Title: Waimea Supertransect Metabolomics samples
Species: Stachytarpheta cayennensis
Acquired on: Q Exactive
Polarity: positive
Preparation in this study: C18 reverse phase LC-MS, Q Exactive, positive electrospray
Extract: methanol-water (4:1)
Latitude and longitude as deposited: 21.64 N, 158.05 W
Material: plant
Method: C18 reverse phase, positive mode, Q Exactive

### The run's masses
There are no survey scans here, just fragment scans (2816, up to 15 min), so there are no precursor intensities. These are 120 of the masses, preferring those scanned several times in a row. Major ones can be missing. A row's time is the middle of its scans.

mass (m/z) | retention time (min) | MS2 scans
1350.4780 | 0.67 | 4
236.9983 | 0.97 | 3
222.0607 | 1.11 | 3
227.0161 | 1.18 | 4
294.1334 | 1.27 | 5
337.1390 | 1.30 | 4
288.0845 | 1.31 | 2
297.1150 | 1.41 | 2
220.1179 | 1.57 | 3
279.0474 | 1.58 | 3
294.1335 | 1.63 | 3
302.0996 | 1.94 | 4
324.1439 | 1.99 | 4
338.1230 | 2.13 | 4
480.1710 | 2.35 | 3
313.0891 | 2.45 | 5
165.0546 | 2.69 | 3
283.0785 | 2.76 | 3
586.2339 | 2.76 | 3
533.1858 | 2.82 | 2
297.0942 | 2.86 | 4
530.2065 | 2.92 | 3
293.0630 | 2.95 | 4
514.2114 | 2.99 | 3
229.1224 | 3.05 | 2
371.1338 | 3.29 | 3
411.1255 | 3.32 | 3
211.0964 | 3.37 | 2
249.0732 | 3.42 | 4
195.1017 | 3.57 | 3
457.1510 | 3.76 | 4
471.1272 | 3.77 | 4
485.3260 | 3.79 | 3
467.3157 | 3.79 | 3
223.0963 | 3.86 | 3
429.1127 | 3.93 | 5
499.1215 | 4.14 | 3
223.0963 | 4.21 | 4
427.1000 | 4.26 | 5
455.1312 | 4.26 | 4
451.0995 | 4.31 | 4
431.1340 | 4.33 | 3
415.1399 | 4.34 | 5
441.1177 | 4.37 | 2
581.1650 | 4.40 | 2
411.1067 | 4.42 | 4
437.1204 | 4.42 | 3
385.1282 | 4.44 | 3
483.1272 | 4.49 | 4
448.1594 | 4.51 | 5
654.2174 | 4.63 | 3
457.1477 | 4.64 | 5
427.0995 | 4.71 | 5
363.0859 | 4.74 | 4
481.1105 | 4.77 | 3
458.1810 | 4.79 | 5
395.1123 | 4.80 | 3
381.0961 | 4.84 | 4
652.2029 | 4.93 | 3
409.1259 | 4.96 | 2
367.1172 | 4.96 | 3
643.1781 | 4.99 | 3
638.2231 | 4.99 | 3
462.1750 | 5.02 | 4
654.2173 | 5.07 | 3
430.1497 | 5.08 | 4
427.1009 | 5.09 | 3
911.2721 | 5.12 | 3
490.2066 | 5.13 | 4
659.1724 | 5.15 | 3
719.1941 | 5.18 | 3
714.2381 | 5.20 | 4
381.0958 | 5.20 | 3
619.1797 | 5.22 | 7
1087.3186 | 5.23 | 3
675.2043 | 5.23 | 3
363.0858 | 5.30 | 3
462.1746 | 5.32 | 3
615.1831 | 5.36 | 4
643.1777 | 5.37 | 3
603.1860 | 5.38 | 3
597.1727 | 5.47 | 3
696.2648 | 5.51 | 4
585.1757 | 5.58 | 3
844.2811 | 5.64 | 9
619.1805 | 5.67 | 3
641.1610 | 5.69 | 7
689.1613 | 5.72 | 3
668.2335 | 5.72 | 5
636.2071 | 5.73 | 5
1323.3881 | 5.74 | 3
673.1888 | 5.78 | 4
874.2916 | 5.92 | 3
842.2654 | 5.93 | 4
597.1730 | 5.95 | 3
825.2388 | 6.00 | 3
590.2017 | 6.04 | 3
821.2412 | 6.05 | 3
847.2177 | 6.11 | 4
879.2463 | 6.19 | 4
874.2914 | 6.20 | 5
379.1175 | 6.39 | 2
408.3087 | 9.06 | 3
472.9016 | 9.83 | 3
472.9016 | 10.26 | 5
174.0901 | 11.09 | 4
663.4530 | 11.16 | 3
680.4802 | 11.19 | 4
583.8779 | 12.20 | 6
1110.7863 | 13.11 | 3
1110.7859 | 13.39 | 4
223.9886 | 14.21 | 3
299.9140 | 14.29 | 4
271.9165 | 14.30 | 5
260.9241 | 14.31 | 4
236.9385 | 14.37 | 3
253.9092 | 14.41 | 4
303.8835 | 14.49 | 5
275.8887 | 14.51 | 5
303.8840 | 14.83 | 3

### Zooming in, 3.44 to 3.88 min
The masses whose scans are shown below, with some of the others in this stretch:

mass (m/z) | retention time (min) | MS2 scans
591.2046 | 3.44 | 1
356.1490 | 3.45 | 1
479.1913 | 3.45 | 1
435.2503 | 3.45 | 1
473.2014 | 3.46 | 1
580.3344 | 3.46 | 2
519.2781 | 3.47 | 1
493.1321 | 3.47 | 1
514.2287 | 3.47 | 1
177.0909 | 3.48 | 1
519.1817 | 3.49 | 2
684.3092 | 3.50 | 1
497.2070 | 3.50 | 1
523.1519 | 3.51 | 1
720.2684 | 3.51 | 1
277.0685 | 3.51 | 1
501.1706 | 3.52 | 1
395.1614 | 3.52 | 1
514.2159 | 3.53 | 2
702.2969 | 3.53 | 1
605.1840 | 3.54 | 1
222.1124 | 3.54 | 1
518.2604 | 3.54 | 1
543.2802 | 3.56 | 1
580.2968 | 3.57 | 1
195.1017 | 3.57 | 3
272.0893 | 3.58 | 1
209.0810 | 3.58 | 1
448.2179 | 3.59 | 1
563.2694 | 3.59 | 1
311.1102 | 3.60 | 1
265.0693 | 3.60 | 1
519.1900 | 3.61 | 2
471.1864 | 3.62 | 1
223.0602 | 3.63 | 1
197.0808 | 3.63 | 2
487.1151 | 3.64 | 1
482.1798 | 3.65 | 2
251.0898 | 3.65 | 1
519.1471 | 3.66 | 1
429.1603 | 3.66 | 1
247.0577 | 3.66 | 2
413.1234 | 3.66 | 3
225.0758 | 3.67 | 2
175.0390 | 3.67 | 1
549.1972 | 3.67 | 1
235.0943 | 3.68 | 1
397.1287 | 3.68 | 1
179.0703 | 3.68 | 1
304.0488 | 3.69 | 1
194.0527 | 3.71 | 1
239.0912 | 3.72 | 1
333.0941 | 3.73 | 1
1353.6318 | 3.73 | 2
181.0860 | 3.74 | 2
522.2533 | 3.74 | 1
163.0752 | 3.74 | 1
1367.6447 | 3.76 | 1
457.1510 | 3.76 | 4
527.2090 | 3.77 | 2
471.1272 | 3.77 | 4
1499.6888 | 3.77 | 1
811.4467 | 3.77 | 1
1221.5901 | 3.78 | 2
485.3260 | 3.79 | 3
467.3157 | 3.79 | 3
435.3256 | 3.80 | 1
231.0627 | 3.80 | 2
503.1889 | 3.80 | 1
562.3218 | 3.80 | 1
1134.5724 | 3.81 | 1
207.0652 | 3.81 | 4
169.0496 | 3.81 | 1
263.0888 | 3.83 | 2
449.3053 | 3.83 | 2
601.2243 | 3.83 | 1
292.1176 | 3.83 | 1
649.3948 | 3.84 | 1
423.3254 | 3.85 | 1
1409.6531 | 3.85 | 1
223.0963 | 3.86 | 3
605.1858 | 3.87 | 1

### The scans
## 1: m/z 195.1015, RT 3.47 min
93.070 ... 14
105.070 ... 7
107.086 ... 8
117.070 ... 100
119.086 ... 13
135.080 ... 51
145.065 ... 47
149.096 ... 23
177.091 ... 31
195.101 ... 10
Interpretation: Composition C11H15O3+; not identified further. Possibly formed in the source. Estimated probability 1.00.
Peaks:
- 195.101 = precursor
- 177.091 = C11H13O2+ loss of H2O
- 149.096 = C10H13O+ loss of CH2O2
- 145.065 = C10H9O+
- 135.080 = C9H11O+ loss of C2H4O2
- 119.086 = C9H11+ loss of C2H4O3
- 117.070 = C9H9+ loss of C2H6O3
- 107.086 = C8H11+ loss of C3H4O3
- 105.070 = C8H9+ loss of C3H6O3
- 93.070 = C7H9+

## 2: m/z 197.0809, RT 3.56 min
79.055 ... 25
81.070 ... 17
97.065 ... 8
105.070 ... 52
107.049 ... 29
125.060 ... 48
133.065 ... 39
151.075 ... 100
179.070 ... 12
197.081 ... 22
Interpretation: Likely formula C10H12O4 ([M+H]+, ion C10H13O4+). Estimated probability 0.82.
Peaks:
- 197.081 = precursor
- 179.070 = C10H11O3+ loss of H2O
- 151.075 = C9H11O2+ loss of CH2O2
- 133.065 = C9H9O+ loss of CH2O2 + H2O
- 125.060 = C7H9O2+ loss of C3H4O2
- 107.049 = C7H7O+ loss of C3H6O3
- 105.070 = C8H9+ loss of C2H4O4
- 97.065 = C6H9O+
- 81.070 = C6H9+
- 79.055 = C6H7+

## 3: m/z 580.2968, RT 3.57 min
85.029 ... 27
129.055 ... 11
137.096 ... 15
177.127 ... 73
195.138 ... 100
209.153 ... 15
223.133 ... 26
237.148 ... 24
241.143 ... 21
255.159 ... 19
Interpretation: Best ion formula, uncertain: C26H46NO13+. Another ion of the same compound would help confirm this. Estimated probability 0.74.
Peaks:
- 255.159 = C14H23O4+
- 241.143 = C13H21O4+
- 237.148 = C14H21O3+
- 223.133 = C13H19O3+
- 209.153 = C13H21O2+
- 195.138 = C12H19O2+
- 177.127 = C12H17O+
- 137.096 = C9H13O+
- 129.055 = C6H9O3+
- 85.029 = C4H5O2+

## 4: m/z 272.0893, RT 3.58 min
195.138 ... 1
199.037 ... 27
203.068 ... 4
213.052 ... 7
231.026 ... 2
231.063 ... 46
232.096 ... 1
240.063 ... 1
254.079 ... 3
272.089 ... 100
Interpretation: Best ion formula, uncertain: C13H15NNaO4+. Another ion of the same compound would help confirm this. Estimated probability 0.81.
Peaks:
- 272.089 = precursor
- 254.079 = C13H13NNaO3+ loss of H2O
- 231.063 = C11H12NaO4+ loss of C2H3N
- 213.052 = C11H10NaO3+ loss of C2H5NO
- 203.068 = C10H12NaO3+ loss of C3H3NO
- 199.037 = C10H8NaO3+ loss of C3H7NO

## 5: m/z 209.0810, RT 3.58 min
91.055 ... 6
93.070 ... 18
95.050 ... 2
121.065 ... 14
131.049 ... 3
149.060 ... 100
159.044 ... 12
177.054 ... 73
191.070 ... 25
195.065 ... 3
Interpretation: Composition C11H13O4+; not identified further. Estimated probability 1.00.
Peaks:
- 191.070 = C11H11O3+ loss of H2O
- 177.054 = C10H9O3+ loss of CH4O
- 159.044 = C10H7O2+
- 149.060 = C9H9O2+ loss of C2H4O2
- 121.065 = C8H9O+ loss of C3H4O3
- 93.070 = C7H9+
- 91.055 = C7H7+

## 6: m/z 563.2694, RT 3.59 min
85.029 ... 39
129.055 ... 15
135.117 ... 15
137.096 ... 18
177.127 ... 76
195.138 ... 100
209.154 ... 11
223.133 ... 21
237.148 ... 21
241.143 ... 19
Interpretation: Best ion formula, uncertain: C26H43O13+. Estimated probability 0.89.
Peaks:
- 241.143 = C13H21O4+
- 237.148 = C14H21O3+
- 223.133 = C13H19O3+
- 209.154 = C13H21O2+
- 195.138 = C12H19O2+
- 177.127 = C12H17O+
- 137.096 = C9H13O+
- 135.117 = C10H15+
- 129.055 = C6H9O3+
- 85.029 = C4H5O2+

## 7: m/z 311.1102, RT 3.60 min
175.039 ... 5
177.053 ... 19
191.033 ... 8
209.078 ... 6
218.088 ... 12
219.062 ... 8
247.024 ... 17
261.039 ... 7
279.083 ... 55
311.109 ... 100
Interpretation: Likely formula C13H20O7 ([M+Na]+, ion C13H20NaO7+).

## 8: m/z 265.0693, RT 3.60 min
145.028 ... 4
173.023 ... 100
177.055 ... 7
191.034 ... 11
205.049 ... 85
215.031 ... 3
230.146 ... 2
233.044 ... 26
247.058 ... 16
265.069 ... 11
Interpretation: Losses from the precursor: CH4O to 233.044, C2H4O2 to 205.049. Formula candidates: C8H14ClN4O4+, score 0.10.

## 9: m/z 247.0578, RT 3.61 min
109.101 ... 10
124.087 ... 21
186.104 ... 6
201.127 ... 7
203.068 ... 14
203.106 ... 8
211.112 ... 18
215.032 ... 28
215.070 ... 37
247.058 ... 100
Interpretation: Likely formula C11H12O5 ([M+Na]+, ion C11H12NaO5+).

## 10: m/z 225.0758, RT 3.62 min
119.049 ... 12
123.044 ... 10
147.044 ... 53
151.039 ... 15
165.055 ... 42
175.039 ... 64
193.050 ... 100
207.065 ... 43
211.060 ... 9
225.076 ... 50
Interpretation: Composition C11H13O5+; not identified further. Estimated probability 1.00.
Peaks:
- 225.076 = precursor
- 211.060 = C10H11O5+ loss of CH2
- 207.065 = C11H11O4+ loss of H2O
- 193.050 = C10H9O4+ loss of CH4O
- 175.039 = C10H7O3+
- 165.055 = C9H9O3+ loss of C2H4O2
- 151.039 = C8H7O3+ loss of C3H6O2
- 147.044 = C9H7O2+ loss of C2H6O3
- 123.044 = C7H7O2+
- 119.049 = C8H7O+

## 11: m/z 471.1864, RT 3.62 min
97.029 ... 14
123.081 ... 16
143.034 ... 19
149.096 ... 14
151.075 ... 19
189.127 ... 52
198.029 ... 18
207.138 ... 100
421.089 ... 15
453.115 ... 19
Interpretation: Composition C22H31O11+; not identified further. Estimated probability 0.98.
Peaks:
- 207.138 = C13H19O2+
- 189.127 = C13H17O+
- 151.075 = C9H11O2+
- 149.096 = C10H13O+
- 143.034 = C6H7O4+
- 123.081 = C8H11O+
- 97.029 = C5H5O2+

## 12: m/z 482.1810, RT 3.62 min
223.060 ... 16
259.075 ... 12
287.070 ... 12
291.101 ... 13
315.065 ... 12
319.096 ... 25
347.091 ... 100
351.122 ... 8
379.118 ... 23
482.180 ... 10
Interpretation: Best ion formula, uncertain: C26H28NO8+. Estimated probability 0.70.
Peaks:
- 482.180 = precursor
- 379.118 = C22H19O6+
- 347.091 = C21H15O5+
- 319.096 = C20H15O4+
- 291.101 = C19H15O3+
- 287.070 = C19H11O3+
- 259.075 = C18H11O2+
- 223.060 = C11H11O5+

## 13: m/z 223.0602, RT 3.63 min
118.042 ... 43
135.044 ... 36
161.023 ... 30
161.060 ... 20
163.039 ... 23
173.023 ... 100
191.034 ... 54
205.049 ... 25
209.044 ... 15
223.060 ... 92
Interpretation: Composition C11H11O5+; not identified further. Estimated probability 1.00.
Peaks:
- 223.060 = precursor
- 209.044 = C10H9O5+ loss of CH2
- 205.049 = C11H9O4+ loss of H2O
- 191.034 = C10H7O4+ loss of CH4O
- 163.039 = C9H7O3+ loss of C2H4O2
- 161.060 = C10H9O2+ loss of CH2O3
- 161.023 = C9H5O3+ loss of C2H6O2
- 135.044 = C8H7O2+ loss of C3H4O3
- 118.042 = C8H6O+•

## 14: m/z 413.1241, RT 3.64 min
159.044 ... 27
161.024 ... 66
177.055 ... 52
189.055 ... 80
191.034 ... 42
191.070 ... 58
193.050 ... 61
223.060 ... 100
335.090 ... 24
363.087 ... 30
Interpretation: Composition C22H21O8+; not identified further. Estimated probability 0.92.
Peaks:
- 363.087 = C21H15O6+
- 223.060 = C11H11O5+
- 193.050 = C10H9O4+
- 191.070 = C11H11O3+
- 191.034 = C10H7O4+
- 189.055 = C11H9O3+
- 177.055 = C10H9O3+
- 161.024 = C9H5O3+
- 159.044 = C10H7O2+

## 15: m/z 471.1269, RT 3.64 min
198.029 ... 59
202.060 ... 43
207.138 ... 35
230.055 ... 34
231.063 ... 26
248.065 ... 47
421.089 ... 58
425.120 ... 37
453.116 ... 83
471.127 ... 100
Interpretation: Likely formula C22H24O10 ([M+Na]+, ion C22H24NaO10+). Estimated probability 0.90.
Peaks:
- 471.127 = precursor
- 453.116 = C22H22NaO9+ loss of H2O
- 248.065 = C11H13NaO5+•
- 231.063 = C11H12NaO4+
- 230.055 = C11H11NaO4+•
- 207.138 = C13H19O2+
- 202.060 = C10H11NaO3+•
- 198.029 = C10H7NaO3+•

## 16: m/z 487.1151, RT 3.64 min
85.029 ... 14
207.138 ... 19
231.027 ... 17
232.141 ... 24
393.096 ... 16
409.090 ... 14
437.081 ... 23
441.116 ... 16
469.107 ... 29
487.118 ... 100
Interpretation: Losses from the precursor: H2O to 469.107.

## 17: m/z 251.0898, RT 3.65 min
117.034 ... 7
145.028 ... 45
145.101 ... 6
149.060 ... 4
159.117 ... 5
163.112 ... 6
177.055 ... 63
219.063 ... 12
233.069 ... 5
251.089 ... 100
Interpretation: Best ion formula, uncertain: C11H16NaO5+. A better scan would help confirm this. Estimated probability 0.73.
Peaks:
- 251.089 = precursor
- 219.063 = C10H12NaO4+ loss of CH4O
- 177.055 = C10H9O3+
- 149.060 = C9H9O2+
- 145.028 = C9H5O2+
- 117.034 = C8H5O+

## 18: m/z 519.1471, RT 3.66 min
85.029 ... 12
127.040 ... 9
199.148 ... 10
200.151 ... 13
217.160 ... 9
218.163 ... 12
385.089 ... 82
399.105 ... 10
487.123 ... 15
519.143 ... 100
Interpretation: Losses from the precursor: CH4O to 487.123. Small ions: 127.040 C6H7O3+, 85.029 C4H5O2+.

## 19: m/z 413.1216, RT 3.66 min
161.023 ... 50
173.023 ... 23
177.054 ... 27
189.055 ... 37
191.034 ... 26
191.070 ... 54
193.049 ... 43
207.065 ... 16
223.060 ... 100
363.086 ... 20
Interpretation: Composition C22H21O8+; not identified further. Estimated probability 0.92.
Peaks:
- 363.086 = C21H15O6+
- 223.060 = C11H11O5+
- 207.065 = C11H11O4+
- 193.049 = C10H9O4+
- 191.070 = C11H11O3+
- 191.034 = C10H7O4+
- 189.055 = C11H9O3+
- 177.054 = C10H9O3+
- 161.023 = C9H5O3+

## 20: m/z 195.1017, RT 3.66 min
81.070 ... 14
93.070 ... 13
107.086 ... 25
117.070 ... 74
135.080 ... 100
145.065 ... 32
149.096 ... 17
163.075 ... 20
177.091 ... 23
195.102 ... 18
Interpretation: Composition C11H15O3+; not identified further. Estimated probability 1.00.
Peaks:
- 195.102 = precursor
- 177.091 = C11H13O2+ loss of H2O
- 163.075 = C10H11O2+ loss of CH4O
- 149.096 = C10H13O+ loss of CH2O2
- 145.065 = C10H9O+
- 135.080 = C9H11O+ loss of C2H4O2
- 117.070 = C9H9+ loss of C2H6O3
- 107.086 = C8H11+ loss of C3H4O3
- 93.070 = C7H9+
- 81.070 = C6H9+

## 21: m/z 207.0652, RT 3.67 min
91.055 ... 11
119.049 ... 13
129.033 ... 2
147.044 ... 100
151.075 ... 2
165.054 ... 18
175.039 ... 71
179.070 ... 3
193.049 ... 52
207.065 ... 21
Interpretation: Composition C11H11O4+; not identified further. Estimated probability 1.00.
Peaks:
- 207.065 = precursor
- 193.049 = C10H9O4+ loss of CH2
- 175.039 = C10H7O3+ loss of CH4O
- 165.054 = C9H9O3+ loss of C2H2O
- 147.044 = C9H7O2+ loss of C2H4O2
- 119.049 = C8H7O+ loss of C3H4O3
- 91.055 = C7H7+

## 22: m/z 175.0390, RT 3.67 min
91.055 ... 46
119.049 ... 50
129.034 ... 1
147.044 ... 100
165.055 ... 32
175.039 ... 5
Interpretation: Composition C10H7O3+; not identified further. Estimated probability 1.00.
Peaks:
- 175.039 = precursor
- 147.044 = C9H7O2+ loss of CO
- 119.049 = C8H7O+ loss of C2O2
- 91.055 = C7H7+ loss of C3O3

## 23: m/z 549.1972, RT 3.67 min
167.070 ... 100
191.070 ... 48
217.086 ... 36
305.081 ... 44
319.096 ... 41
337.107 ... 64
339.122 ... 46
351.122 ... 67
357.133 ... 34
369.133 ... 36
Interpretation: [M+H]+ of C27H32O12; a weak lead is COc1cc(C2Oc3c(OC)cc(C=CC=O)cc3C2COC2OC(CO)C(O)C(O)C2O)cc(OC)c1O or something close to it. Estimated probability 0.51. Likely class: 2-arylbenzofuran flavonoids.
Peaks:
- 369.133 = C21H21O6+
- 357.133 = C20H21O6+
- 351.122 = C21H19O5+
- 217.086 = C13H13O3+
- 191.070 = C11H11O3+
- 167.070 = C9H11O3+
Ranked candidates for C27H32O12 [M+H]+:
- COc1cc(C2Oc3c(OC)cc(C=CC=O)cc3C2COC2OC(CO)C(O)C(O)C2O)cc(OC)c1O 0.29
- not listed 0.71

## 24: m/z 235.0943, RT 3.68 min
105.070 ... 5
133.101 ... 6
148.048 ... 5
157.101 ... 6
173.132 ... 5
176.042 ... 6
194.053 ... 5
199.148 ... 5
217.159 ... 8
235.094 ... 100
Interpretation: Likely formula C11H16O4 ([M+Na]+, ion C11H16NaO4+).

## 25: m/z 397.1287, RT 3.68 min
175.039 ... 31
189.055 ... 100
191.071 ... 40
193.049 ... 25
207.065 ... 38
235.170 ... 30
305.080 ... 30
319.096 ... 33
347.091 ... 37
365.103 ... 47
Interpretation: Likely formula C22H20O7 ([M+H]+, ion C22H21O7+). Estimated probability 0.81.
Peaks:
- 365.103 = C21H17O6+ loss of CH4O
- 347.091 = C21H15O5+
- 207.065 = C11H11O4+
- 193.049 = C10H9O4+
- 191.071 = C11H11O3+
- 189.055 = C11H9O3+
- 175.039 = C10H7O3+
Ranked candidates for C22H20O7 [M+H]+:
- Preussomerin YT2, COC1CCC23Oc4cccc5c4C(Oc4ccc(O)c1c42)(O3)C(OC)CC5=O 0.23
- COc1cccc2c1C(=O)CC(OC)C21OC2c3c1ccc(O)c3C(O)C1OC21 0.05
- not listed 0.72

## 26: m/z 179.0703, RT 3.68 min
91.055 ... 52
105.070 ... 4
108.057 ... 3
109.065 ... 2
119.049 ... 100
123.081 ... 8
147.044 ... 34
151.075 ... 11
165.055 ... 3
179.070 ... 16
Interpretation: Composition C10H11O3+; not identified further. Estimated probability 1.00.
Peaks:
- 179.070 = precursor
- 151.075 = C9H11O2+ loss of CO
- 147.044 = C9H7O2+ loss of CH4O
- 123.081 = C8H11O+ loss of C2O2
- 119.049 = C8H7O+ loss of C2H4O2
- 105.070 = C8H9+ loss of C2H2O3
- 91.055 = C7H7+ loss of C3H4O3

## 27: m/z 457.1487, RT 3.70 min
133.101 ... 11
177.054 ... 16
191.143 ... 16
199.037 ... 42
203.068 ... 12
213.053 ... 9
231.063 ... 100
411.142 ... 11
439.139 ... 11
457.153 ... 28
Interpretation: Precursor ion composition C18H18FN10O4+; no structure assigned.
Peaks:
- 457.153 = precursor
- 439.139 = C18H16FN10O3+ loss of H2O
- 411.142 = C17H17N9O4+•
- 231.063 = C9H7N6O2+
- 213.053 = C9H5N6O+
- 203.068 = C8H7N6O+
- 133.101 = C10H13+

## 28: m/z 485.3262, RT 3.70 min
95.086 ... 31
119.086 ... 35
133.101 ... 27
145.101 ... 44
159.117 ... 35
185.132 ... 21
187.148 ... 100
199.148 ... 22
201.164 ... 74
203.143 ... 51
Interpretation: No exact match. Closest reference: a known compound, C=C(C)C1CCC2(C(=O)O)CCC3(C)C(CCC4C5(C)CCC(=O)C(C)(C)C5C(O)CC43C)C12 ([M+H]+ 471.3469), shifted by +13.9793 (+O -H2). Formula C30H44O5, [M+H]+. Probably CH2 oxidized to a carbonyl; the site is not known. The formula is firmer than the structure.
Peaks:
- 203.143 = C14H19O+
- 201.164 = C15H21+
- 199.148 = C15H19+
- 187.148 = C14H19+
- 185.132 = C14H17+
- 159.117 = C12H15+
- 145.101 = C11H13+
- 133.101 = C10H13+
- 119.086 = C9H11+
- 95.086 = C7H11+

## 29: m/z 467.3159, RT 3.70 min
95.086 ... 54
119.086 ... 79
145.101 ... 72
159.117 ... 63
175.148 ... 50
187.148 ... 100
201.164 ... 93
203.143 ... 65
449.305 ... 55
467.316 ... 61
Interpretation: Appears at about the same time as scan 28, and the two masses fit one molecule, C30H44O5, as [M+H]+ there and [M+H-H2O]+ here. So this ion is probably C30H43O4+.
Peaks:
- 467.316 = precursor
- 449.305 = C30H41O3+ loss of H2O
- 201.164 = C15H21+
- 187.148 = C14H19+
- 175.148 = C13H19+
- 159.117 = C12H15+
- 145.101 = C11H13+
- 119.086 = C9H11+
- 95.086 = C7H11+

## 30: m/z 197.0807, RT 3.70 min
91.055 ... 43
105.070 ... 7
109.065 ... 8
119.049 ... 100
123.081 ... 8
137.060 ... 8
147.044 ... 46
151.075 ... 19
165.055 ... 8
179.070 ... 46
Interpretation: Likely formula C10H12O4 ([M+H]+, ion C10H13O4+). Estimated probability 0.79.
Peaks:
- 179.070 = C10H11O3+ loss of H2O
- 165.055 = C9H9O3+ loss of CH4O
- 151.075 = C9H11O2+ loss of CH2O2
- 147.044 = C9H7O2+
- 137.060 = C8H9O2+ loss of C2H4O2
- 123.081 = C8H11O+ loss of C2H2O3
- 119.049 = C8H7O+ loss of C2H6O3
- 109.065 = C7H9O+ loss of C3H4O3
- 105.070 = C8H9+ loss of C2H4O4
- 91.055 = C7H7+

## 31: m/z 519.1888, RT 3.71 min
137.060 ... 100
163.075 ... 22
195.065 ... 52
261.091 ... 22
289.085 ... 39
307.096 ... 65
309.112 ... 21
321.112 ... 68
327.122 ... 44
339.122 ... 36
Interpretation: Formula only (level 4): C25H23FN8O4, [M+H]+.
Peaks:
- 339.122 = C13H16FN6O4+
- 327.122 = C12H16FN6O4+
- 309.112 = C12H14FN6O3+
- 307.096 = C12H12FN6O3+
- 289.085 = C12H10FN6O2+
- 137.060 = C8H9O2+

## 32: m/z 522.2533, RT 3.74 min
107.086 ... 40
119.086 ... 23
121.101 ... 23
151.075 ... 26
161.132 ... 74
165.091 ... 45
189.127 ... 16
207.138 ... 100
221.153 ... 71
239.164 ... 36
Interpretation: Likely formula C23H36O12 ([M+NH4]+, ion C23H40NO12+). Estimated probability 0.96.
Peaks:
- 239.164 = C14H23O3+
- 221.153 = C14H21O2+
- 207.138 = C13H19O2+
- 189.127 = C13H17O+
- 165.091 = C10H13O2+
- 161.132 = C12H17+
- 151.075 = C9H11O2+
- 121.101 = C9H13+
- 119.086 = C9H11+
- 107.086 = C8H11+

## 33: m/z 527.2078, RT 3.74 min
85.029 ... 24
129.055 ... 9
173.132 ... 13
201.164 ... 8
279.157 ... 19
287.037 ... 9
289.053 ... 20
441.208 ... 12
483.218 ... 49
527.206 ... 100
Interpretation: Appears at about the same time as scan 32, and together they fit one molecule, C23H36O12, as [M+NH4]+ there and [M+Na]+ here. Without that clue: Losses from the precursor: CO2 to 483.218, C3H2O3 to 441.208. Small ions: 173.132 C13H17+, 129.055 C6H9O3+, 85.029 C4H5O2+.

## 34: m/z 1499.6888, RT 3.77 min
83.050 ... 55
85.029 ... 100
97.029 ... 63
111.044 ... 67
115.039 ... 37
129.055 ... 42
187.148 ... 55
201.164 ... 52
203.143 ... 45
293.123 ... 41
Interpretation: Small ions: 129.055 C6H9O3+, 115.039 C5H7O3+, 111.044 C6H7O2+, 97.029 C5H5O2+, 85.029 C4H5O2+, 83.050 C5H7O+.

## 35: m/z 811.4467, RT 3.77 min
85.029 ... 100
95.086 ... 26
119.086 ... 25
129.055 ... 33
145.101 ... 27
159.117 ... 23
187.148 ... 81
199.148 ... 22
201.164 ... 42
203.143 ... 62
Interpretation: Likely formula C42H66O15 ([M+H]+, ion C42H67O15+). Estimated probability 0.89. Likely class: Prenol lipids.
Peaks:
- 203.143 = C14H19O+
- 201.164 = C15H21+
- 199.148 = C15H19+
- 187.148 = C14H19+
- 159.117 = C12H15+
- 145.101 = C11H13+
- 129.055 = C6H9O3+
- 119.086 = C9H11+
- 95.086 = C7H11+
- 85.029 = C4H5O2+

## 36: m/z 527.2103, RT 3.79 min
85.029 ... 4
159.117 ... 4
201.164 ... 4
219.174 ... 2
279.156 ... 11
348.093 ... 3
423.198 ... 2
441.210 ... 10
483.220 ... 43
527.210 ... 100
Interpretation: Appears at about the same time as scan 32, and the two masses fit one molecule, C23H36O12, as [M+NH4]+ there and [M+Na]+ here. That would make the ion C23H36NaO12+.
Peaks:
- 527.210 = precursor
- 483.220 = C22H36NaO10+ loss of CO2
- 441.210 = C20H34NaO9+ loss of C3H2O3
- 219.174 = C15H23O+
- 201.164 = C15H21+
- 159.117 = C12H15+
- 85.029 = C4H5O2+

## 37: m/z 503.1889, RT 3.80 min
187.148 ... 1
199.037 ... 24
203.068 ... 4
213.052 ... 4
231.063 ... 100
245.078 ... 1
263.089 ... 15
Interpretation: Best ion formula, uncertain: C24H32NaO10+. Estimated probability 0.80.
Peaks:
- 263.089 = C12H16NaO5+
- 231.063 = C11H12NaO4+
- 213.052 = C11H10NaO3+
- 199.037 = C10H8NaO3+

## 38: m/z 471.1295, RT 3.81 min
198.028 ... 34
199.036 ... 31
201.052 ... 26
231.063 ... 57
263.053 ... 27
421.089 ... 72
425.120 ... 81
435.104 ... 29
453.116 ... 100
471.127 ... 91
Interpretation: Likely metal adduct ion. Estimated probability 0.53.

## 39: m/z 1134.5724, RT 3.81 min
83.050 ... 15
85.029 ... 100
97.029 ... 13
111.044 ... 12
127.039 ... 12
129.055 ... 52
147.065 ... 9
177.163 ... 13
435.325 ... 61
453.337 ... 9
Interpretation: Likely formula C54H84O24 ([M+NH4]+, ion C54H88NO24+). Estimated probability 0.87.
Peaks:
- 453.337 = C30H45O3+
- 177.163 = C13H21+
- 147.065 = C6H11O4+
- 129.055 = C6H9O3+
- 127.039 = C6H7O3+
- 111.044 = C6H7O2+
- 97.029 = C5H5O2+
- 85.029 = C4H5O2+
- 83.050 = C5H7O+

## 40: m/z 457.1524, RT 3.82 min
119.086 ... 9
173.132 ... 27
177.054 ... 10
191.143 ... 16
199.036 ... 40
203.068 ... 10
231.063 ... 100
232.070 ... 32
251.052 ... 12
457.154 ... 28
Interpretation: Small ions: 173.132 C13H17+, 119.086 C9H11+.

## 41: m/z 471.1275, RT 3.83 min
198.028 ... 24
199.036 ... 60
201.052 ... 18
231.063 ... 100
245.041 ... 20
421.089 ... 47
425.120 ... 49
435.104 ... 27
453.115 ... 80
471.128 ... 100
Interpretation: Best ion formula, uncertain: C22H24NaO10+. Estimated probability 0.50.
Peaks:
- 471.128 = precursor
- 453.115 = C22H22NaO9+ loss of H2O
- 231.063 = C11H12NaO4+
- 201.052 = C10H10NaO3+
- 199.036 = C10H8NaO3+
- 198.028 = C10H7NaO3+•

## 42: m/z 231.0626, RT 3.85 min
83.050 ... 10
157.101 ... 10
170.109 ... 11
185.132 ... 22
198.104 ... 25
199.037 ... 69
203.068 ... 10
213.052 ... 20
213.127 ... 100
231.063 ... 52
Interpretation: Best ion formula, uncertain: C11H12NaO4+. A better scan would help confirm this.

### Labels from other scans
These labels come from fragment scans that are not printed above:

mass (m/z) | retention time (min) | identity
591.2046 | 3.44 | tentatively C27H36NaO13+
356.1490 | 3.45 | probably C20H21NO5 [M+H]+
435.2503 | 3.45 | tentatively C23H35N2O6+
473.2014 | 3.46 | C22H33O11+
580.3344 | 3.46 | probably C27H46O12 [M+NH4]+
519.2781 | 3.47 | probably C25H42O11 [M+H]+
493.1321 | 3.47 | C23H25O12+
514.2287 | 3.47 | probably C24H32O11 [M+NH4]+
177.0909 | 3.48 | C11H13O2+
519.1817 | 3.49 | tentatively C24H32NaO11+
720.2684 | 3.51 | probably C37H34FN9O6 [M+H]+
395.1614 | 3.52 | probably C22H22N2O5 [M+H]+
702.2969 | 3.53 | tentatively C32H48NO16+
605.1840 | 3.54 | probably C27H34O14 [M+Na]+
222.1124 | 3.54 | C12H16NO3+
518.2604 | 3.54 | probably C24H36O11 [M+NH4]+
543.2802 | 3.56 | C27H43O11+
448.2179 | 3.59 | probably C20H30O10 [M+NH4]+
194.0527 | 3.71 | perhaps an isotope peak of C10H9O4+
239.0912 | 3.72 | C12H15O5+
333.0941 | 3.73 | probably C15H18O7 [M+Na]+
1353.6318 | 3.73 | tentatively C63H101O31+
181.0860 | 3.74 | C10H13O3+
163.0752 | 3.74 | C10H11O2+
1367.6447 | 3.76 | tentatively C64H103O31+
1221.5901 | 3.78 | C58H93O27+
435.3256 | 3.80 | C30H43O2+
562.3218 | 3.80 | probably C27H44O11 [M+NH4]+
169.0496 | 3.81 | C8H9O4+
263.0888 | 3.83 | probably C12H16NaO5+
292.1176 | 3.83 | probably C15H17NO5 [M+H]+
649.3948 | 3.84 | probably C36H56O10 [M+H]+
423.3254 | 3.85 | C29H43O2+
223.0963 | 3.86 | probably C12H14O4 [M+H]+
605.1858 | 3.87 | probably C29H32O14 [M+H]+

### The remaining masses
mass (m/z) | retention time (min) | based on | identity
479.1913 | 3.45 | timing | probably [M+H-H2O]+ of the molecule that gives 514.2287 (C24H32O11)
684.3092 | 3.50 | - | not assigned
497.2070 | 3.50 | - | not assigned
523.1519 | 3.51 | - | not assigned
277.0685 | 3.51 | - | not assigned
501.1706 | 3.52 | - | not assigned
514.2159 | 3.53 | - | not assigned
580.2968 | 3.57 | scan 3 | tentatively C26H46NO13+
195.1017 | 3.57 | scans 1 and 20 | C11H15O3+
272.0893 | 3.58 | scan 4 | tentatively C13H15NNaO4+
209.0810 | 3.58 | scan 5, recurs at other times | C11H13O4+ (perhaps background, or a peak's tail)
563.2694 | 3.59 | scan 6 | tentatively C26H43O13+
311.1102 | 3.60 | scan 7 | probably C13H20O7 [M+Na]+
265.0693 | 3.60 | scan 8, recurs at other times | not assigned (perhaps background, or a peak's tail)
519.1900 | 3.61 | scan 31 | probably C25H23FN8O4 [M+H]+
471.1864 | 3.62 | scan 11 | C22H31O11+
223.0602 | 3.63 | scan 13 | C11H11O5+
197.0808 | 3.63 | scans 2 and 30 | probably C10H12O4 [M+H]+
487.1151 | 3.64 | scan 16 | not assigned
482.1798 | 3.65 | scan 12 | tentatively C26H28NO8+
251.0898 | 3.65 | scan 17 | tentatively C11H16NaO5+
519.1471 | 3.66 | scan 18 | not assigned
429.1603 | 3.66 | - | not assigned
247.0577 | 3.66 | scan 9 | probably C11H12O5 [M+Na]+
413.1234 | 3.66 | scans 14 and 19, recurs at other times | C22H21O8+ (perhaps background, or a peak's tail)
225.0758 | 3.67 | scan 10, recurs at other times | C11H13O5+ (perhaps background, or a peak's tail)
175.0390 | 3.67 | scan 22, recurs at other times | C10H7O3+ (perhaps background, or a peak's tail)
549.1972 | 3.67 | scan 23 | tentatively COc1cc(C2Oc3c(OC)cc(C=CC=O)cc3C2COC2OC(CO)C(O)C(O)C2O)cc(OC)c1O or an isomer, C27H32O12 [M+H]+
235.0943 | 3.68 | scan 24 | probably C11H16O4 [M+Na]+
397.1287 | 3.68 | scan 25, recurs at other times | probably C22H20O7 [M+H]+ (perhaps background, or a peak's tail)
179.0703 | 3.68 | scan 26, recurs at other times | C10H11O3+ (perhaps background, or a peak's tail)
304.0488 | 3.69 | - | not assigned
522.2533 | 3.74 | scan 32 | probably C23H36O12 [M+NH4]+
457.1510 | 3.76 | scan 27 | C18H18FN10O4+
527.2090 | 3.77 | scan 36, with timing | probably [M+Na]+ of the molecule that gives 522.2533 (C23H36O12)
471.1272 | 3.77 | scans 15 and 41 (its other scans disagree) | probably C22H24O10 [M+Na]+
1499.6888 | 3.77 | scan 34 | not assigned
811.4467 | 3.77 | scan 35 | probably C42H66O15 [M+H]+
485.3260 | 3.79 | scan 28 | probably C30H44O5 [M+H]+
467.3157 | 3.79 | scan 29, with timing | probably [M+H-H2O]+ of the molecule that gives 485.3260 (C30H44O5)
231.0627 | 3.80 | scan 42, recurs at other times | tentatively C11H12NaO4+ (perhaps background, or a peak's tail)
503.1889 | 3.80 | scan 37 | tentatively C24H32NaO10+
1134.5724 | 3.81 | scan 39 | probably C54H84O24 [M+NH4]+
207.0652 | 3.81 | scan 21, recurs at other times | C11H11O4+ (perhaps background, or a peak's tail)
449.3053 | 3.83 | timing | probably [M+H-2H2O]+ of the molecule that gives 485.3260 (C30H44O5)
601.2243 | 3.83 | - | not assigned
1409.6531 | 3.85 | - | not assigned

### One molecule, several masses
- At 3.47 min, 2 masses probably come from one molecule, C24H32O11: 514.2287 [M+NH4]+ and 479.1913 [M+H-H2O]+.
- At 3.74 min, 2 masses probably come from one molecule, C23H36O12: 522.2533 [M+NH4]+ and 527.2090 [M+Na]+.
- At 3.79 min, 3 masses probably come from one molecule, C30H44O5: 485.3260 [M+H]+, 467.3157 [M+H-H2O]+ and 449.3053 [M+H-2H2O]+.